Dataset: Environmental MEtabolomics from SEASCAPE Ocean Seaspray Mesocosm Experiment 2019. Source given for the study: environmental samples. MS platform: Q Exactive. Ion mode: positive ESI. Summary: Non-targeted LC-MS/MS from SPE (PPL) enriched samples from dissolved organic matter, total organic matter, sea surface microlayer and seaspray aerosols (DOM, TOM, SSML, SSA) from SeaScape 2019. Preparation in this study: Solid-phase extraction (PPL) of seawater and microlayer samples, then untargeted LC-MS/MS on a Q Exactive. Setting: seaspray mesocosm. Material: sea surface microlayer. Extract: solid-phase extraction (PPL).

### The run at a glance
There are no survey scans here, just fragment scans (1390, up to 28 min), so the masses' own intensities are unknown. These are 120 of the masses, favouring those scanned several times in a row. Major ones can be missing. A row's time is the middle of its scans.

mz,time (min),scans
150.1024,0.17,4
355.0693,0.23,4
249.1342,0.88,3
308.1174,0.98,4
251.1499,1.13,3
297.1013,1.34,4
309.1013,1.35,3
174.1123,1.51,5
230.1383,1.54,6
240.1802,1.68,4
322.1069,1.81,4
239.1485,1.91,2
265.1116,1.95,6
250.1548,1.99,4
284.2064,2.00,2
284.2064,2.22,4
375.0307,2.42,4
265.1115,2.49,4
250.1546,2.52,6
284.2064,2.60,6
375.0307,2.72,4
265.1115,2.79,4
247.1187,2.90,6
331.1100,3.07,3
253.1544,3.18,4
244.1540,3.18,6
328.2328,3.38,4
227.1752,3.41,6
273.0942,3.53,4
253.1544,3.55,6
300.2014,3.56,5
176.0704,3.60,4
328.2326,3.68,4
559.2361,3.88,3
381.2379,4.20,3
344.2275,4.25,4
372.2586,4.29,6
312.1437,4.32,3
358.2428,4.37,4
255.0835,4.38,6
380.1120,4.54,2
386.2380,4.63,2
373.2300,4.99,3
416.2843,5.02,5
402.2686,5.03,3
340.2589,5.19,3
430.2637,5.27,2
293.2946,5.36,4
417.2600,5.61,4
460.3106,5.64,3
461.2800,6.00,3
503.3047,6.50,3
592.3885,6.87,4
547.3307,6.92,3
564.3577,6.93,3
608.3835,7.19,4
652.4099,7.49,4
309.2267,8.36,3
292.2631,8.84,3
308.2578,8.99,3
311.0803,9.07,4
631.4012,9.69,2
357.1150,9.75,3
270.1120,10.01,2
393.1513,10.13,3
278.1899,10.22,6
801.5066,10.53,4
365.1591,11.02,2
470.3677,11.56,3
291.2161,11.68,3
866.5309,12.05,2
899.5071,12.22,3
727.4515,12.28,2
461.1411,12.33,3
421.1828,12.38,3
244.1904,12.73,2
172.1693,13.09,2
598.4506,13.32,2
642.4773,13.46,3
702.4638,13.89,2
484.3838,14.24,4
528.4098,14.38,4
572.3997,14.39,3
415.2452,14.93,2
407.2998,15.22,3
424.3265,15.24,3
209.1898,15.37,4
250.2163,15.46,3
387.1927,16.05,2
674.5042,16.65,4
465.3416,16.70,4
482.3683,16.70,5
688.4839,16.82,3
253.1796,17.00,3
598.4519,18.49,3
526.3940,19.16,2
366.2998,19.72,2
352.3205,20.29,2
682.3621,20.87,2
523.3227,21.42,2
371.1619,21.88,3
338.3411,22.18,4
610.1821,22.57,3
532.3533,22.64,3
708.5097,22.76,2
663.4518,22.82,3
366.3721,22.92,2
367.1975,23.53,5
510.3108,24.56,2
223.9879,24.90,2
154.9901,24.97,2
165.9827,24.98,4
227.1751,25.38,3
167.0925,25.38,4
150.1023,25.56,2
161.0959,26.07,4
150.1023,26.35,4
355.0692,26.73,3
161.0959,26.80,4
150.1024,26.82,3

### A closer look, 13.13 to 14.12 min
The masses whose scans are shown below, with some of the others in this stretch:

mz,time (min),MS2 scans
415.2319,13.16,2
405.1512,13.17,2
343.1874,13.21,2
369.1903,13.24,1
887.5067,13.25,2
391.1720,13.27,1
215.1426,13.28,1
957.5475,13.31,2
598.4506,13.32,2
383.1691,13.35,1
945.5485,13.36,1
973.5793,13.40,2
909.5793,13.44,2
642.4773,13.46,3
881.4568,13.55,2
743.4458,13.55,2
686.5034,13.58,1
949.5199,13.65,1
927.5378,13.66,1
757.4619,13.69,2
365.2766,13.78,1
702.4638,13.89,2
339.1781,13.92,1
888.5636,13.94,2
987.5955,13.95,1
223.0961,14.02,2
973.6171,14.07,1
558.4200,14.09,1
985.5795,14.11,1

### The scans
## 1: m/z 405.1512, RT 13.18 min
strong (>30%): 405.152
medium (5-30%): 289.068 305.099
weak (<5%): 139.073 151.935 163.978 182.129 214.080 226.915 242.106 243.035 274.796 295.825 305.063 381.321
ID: Ion C19H26NaO8+, likely [M+Na]+ of C19H26O8; structure open. Confidence 0.91.
Fragment ions:
  139.073 C6H12NaO2+
  289.068 C13H14NaO6+ (loss of C6H12O2)
  305.063 C13H14NaO7+ (loss of C6H12O)
  305.099 C14H18NaO6+ (loss of C5H8O2)
  405.152 precursor

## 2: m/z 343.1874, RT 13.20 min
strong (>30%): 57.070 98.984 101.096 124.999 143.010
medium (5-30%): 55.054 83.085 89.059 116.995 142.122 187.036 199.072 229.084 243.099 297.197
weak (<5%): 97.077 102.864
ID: Ion C14H32O7P+, likely [M+H]+ of C14H31O7P; structure open. Confidence 0.97.
Fragment ions:
  55.054 C4H7+
  57.070 C4H9+
  83.085 C6H11+
  89.059 C4H9O2+
  98.984 H4O4P+
  101.096 C6H13O+
  124.999 C2H6O4P+
  143.010 C2H8O5P+
  187.036 C4H12O6P+ (loss of C10H20O)
  199.072 C6H16O5P+ (loss of C8H16O2)
  243.099 C8H20O6P+ (loss of C6H12O)

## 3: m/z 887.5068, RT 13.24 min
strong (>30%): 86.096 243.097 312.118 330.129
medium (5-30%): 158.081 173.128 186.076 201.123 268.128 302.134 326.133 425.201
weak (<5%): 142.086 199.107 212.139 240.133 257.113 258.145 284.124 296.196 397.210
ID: Low-mass fragments fit 173.128 C8H17N2O2+, 158.081 C7H12NO3+, 86.096 C5H12N+. Commonly read as 86.096 (leucine or isoleucine immonium), though other structures fit.

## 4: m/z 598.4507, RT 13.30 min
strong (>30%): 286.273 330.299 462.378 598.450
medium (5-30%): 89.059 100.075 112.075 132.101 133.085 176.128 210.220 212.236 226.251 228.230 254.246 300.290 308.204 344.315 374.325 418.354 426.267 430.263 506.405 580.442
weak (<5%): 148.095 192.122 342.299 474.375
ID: Tentative composition C30H64NO10+. This spectrum alone may not be enough to confirm it. Confidence 0.69.
Fragment ions:
  89.059 C4H9O2+
  133.085 C6H13O3+
  176.128 C8H18NO3+
  192.122 C8H18NO4+
  212.236 C14H30N+
  286.273 C17H36NO2+
  300.290 C18H38NO2+
  330.299 C19H40NO3+
  344.315 C20H42NO3+
  374.325 C21H44NO4+
  430.263 C18H40NO10+ (loss of C12H24)
  462.378 C25H52NO6+ (loss of C5H12O4)
  506.405 C27H56NO7+ (loss of C3H8O3)
  580.442 C30H62NO9+ (loss of H2O)
  598.450 precursor

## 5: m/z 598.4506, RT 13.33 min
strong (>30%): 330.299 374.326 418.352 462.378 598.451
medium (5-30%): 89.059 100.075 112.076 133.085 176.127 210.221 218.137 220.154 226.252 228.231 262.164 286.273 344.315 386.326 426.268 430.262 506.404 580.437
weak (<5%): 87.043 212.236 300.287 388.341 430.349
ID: Tentative composition C30H64NO10+. This spectrum alone may not be enough to confirm it. Confidence 0.63.
Fragment ions:
  87.043 C4H7O2+
  89.059 C4H9O2+
  133.085 C6H13O3+
  176.127 C8H18NO3+
  210.221 C14H28N+
  212.236 C14H30N+
  218.137 C10H20NO4+
  220.154 C10H22NO4+
  226.252 C15H32N+
  228.231 C14H30NO+
  262.164 C12H24NO5+
  286.273 C17H36NO2+
  330.299 C19H40NO3+
  344.315 C20H42NO3+
  374.326 C21H44NO4+
  388.341 C22H46NO4+
  418.352 C23H48NO5+ (loss of C7H16O5)
  426.268 C19H40NO9+ (loss of C11H24O)
  430.262 C18H40NO10+ (loss of C12H24)
  462.378 C25H52NO6+ (loss of C5H12O4)
  506.404 C27H56NO7+ (loss of C3H8O3)
  598.451 precursor

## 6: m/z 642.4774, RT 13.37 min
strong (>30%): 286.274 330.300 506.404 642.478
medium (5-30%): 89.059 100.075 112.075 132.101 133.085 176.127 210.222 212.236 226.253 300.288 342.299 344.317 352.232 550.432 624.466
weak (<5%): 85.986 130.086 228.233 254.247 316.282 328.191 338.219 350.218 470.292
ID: Ranked ion formulas (unconfirmed): C32H68NO11+ 0.66. Under C32H68NO11+: assigned product ions: 624.466 C32H66NO10+, 550.432 C29H60NO8+, 506.404 C27H56NO7+, 352.232 C16H34NO7+, 342.299 C20H40NO3+, 330.300 C19H40NO3+, 300.288 C18H38NO2+, 286.274 C17H36NO2+, 254.247 C16H32NO+, 226.253 C15H32N+, 212.236 C14H30N+, 210.222 C14H28N+, 176.127 C8H18NO3+, 133.085 C6H13O3+, 132.101 C6H14NO2+, 112.075 C6H10NO+, 100.075 C5H10NO+, 89.059 C4H9O2+.

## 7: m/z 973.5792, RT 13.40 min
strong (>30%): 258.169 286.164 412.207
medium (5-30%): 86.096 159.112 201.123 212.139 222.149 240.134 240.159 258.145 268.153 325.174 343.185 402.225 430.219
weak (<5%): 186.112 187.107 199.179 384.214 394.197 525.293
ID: Low-mass fragments fit 159.112 C7H15N2O2+, 86.096 C5H12N+. Commonly read as 86.096 (leucine or isoleucine immonium), though other structures fit.

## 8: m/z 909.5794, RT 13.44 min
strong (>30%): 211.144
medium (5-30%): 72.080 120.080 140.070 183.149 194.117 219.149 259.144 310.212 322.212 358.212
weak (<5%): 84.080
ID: Low-mass fragments fit 140.070 C7H10NO2+, 120.080 C8H10N+, 72.080 C4H10N+.

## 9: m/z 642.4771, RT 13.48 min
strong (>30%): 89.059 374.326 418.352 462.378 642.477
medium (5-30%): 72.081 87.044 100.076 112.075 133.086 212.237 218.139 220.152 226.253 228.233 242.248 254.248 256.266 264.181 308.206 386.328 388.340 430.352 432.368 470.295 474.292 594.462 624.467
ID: Low-mass fragments fit 133.086 C6H13O3+, 112.075 C6H10NO+, 100.076 C5H10NO+, 89.059 C4H9O2+, 87.044 C4H7O2+, 72.081 C4H10N+. Commonly read as 89.059 (polyethylene glycol unit), though other structures fit.

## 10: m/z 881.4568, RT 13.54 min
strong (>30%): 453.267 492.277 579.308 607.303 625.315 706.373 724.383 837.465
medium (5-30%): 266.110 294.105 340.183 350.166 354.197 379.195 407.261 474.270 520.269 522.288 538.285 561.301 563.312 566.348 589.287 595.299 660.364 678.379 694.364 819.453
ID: Neutral losses: CO2 to 837.465, C8H13NO5 to 678.379.

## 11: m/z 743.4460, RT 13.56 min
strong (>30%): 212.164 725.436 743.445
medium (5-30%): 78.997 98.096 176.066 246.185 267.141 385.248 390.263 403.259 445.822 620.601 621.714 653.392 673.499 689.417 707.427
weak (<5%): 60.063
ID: Tentative composition C41H63N2O10+. Confidence 0.51.
Fragment ions:
  98.096 C6H12N+
  212.164 C12H22NO2+
  246.185 C16H24NO+
  385.248 C23H33N2O3+
  390.263 C23H36NO4+
  403.259 C23H35N2O4+
  653.392 C41H53N2O5+
  689.417 C41H57N2O7+ (loss of 3 H2O)
  707.427 C41H59N2O8+ (loss of 2 H2O)
  725.436 C41H61N2O9+ (loss of H2O)
  743.445 precursor

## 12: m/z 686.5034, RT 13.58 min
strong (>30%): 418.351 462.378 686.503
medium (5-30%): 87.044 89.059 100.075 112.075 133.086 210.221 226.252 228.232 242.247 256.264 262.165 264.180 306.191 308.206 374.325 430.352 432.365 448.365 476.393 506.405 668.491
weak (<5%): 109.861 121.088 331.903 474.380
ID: Low-mass fragments fit 133.086 C6H13O3+, 100.075 C5H10NO+, 89.059 C4H9O2+, 87.044 C4H7O2+. Commonly read as 89.059 (polyethylene glycol unit), though other structures fit.

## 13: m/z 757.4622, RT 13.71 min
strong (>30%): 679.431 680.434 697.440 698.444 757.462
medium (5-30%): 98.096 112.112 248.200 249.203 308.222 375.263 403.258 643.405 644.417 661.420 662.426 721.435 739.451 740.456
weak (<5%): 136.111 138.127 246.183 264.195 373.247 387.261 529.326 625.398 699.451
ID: Tentative composition C42H65N2O10+. A better scan would help confirm this. Confidence 0.85.
Fragment ions:
  98.096 C6H12N+
  112.112 C7H14N+
  248.200 C16H26NO+
  308.222 C18H30NO3+
  373.247 C22H33N2O3+
  375.263 C22H35N2O3+
  403.258 C23H35N2O4+
  529.326 C30H45N2O6+
  661.420 C40H57N2O6+
  662.426 C37H60NO9+ (loss of C5H5NO)
  679.431 C40H59N2O7+ (loss of C2H6O3)
  680.434 C37H62NO10+ (loss of C5H3N)
  697.440 C40H61N2O8+ (loss of C2H4O2)
  739.451 C42H63N2O9+ (loss of H2O)
  757.462 precursor

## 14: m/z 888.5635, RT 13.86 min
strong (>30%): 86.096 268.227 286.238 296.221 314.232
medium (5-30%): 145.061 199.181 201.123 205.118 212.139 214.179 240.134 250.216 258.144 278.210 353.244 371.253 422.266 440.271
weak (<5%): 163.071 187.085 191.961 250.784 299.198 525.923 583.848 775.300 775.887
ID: Low-mass fragments fit 145.061 C5H9N2O3+, 86.096 C5H12N+. Commonly read as 86.096 (leucine or isoleucine immonium), though other structures fit.

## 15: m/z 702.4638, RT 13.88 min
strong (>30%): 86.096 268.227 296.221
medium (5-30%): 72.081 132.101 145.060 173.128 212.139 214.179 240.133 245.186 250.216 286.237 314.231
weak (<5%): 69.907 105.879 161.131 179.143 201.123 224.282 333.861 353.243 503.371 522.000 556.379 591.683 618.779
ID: Low-mass fragments fit 173.128 C8H17N2O2+, 145.060 C5H9N2O3+, 86.096 C5H12N+, 72.081 C4H10N+. Commonly read as 86.096 (leucine or isoleucine immonium), though other structures fit. Ranked ion formulas (unconfirmed): C34H64N5O10+ 0.26.

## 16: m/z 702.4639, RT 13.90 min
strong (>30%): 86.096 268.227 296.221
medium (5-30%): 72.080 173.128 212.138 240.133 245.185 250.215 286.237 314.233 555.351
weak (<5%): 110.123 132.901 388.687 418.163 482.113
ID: Low-mass fragments fit 173.128 C8H17N2O2+, 86.096 C5H12N+, 72.080 C4H10N+. Commonly read as 86.096 (leucine or isoleucine immonium), though other structures fit. Ranked ion formulas (unconfirmed): C34H64N5O10+ 0.19.

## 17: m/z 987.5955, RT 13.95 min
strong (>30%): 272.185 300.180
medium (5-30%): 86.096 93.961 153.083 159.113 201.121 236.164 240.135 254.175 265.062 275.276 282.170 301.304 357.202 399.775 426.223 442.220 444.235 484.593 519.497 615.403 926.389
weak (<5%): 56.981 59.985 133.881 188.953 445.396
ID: Low-mass fragments fit 159.113 C7H15N2O2+, 86.096 C5H12N+. Commonly read as 86.096 (leucine or isoleucine immonium), though other structures fit.

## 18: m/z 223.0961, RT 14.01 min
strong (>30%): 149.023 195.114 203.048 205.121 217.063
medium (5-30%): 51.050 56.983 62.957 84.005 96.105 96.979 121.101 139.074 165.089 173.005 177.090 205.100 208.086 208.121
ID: Ion C12H15O4+, likely [M+H]+ of C12H14O4; structure open.

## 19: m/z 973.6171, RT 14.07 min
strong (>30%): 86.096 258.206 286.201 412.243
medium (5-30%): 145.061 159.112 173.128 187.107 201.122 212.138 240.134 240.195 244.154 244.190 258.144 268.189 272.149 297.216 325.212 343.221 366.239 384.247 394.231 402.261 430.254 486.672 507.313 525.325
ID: Low-mass fragments fit 173.128 C8H17N2O2+, 159.112 C7H15N2O2+, 145.061 C5H9N2O3+, 86.096 C5H12N+. Commonly read as 86.096 (leucine or isoleucine immonium), though other structures fit.

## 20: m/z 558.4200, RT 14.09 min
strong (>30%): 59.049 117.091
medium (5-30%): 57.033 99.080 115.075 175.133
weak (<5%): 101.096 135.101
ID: Best structure, with high confidence: PPG (9), CC(O)COC(C)COC(C)COC(C)COC(C)COC(C)COC(C)COC(C)COC(C)CO (C27H56O10, [M+NH4]+). Confidence 0.96. Class: Organooxygen compounds.
Fragment ions:
  57.033 C3H5O+
  59.049 C3H7O+
  99.080 C6H11O+
  101.096 C6H13O+
  115.075 C6H11O2+
  117.091 C6H13O2+
  175.133 C9H19O3+
Structure candidates for C27H56O10 [M+NH4]+, most likely first:
  PPG (9), CC(O)COC(C)COC(C)COC(C)COC(C)COC(C)COC(C)COC(C)COC(C)CO (96%)
  not listed (4%)

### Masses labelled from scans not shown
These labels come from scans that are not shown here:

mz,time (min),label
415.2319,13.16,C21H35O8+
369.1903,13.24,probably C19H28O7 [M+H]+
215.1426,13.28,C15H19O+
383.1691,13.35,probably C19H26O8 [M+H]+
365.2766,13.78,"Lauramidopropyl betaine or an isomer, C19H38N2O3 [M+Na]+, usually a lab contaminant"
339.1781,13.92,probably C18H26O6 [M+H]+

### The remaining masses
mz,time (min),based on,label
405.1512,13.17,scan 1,probably C19H26O8 [M+Na]+
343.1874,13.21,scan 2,probably C14H31O7P [M+H]+
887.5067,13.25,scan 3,unknown
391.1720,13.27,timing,probably [M+Na]+ of the molecule that gives 369.1903 (C19H28O7)
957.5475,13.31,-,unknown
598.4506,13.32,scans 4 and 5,tentatively C30H64NO10+
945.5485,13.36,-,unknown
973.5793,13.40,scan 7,unknown
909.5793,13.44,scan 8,unknown
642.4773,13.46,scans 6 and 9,unknown
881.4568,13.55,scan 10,unknown
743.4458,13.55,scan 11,tentatively C41H63N2O10+
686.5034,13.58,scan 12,unknown
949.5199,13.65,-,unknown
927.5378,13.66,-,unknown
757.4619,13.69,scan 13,tentatively C42H65N2O10+
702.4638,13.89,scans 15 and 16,unknown
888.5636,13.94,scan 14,unknown
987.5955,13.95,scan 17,unknown
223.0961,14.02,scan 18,probably C12H14O4 [M+H]+
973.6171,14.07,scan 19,unknown
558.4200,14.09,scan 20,"PPG (9), C27H56O10 [M+NH4]+, usually a lab contaminant"
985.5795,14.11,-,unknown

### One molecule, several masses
- At 13.24 min, 2 masses probably come from one molecule, C19H28O7: 369.1903 [M+H]+ and 391.1720 [M+Na]+.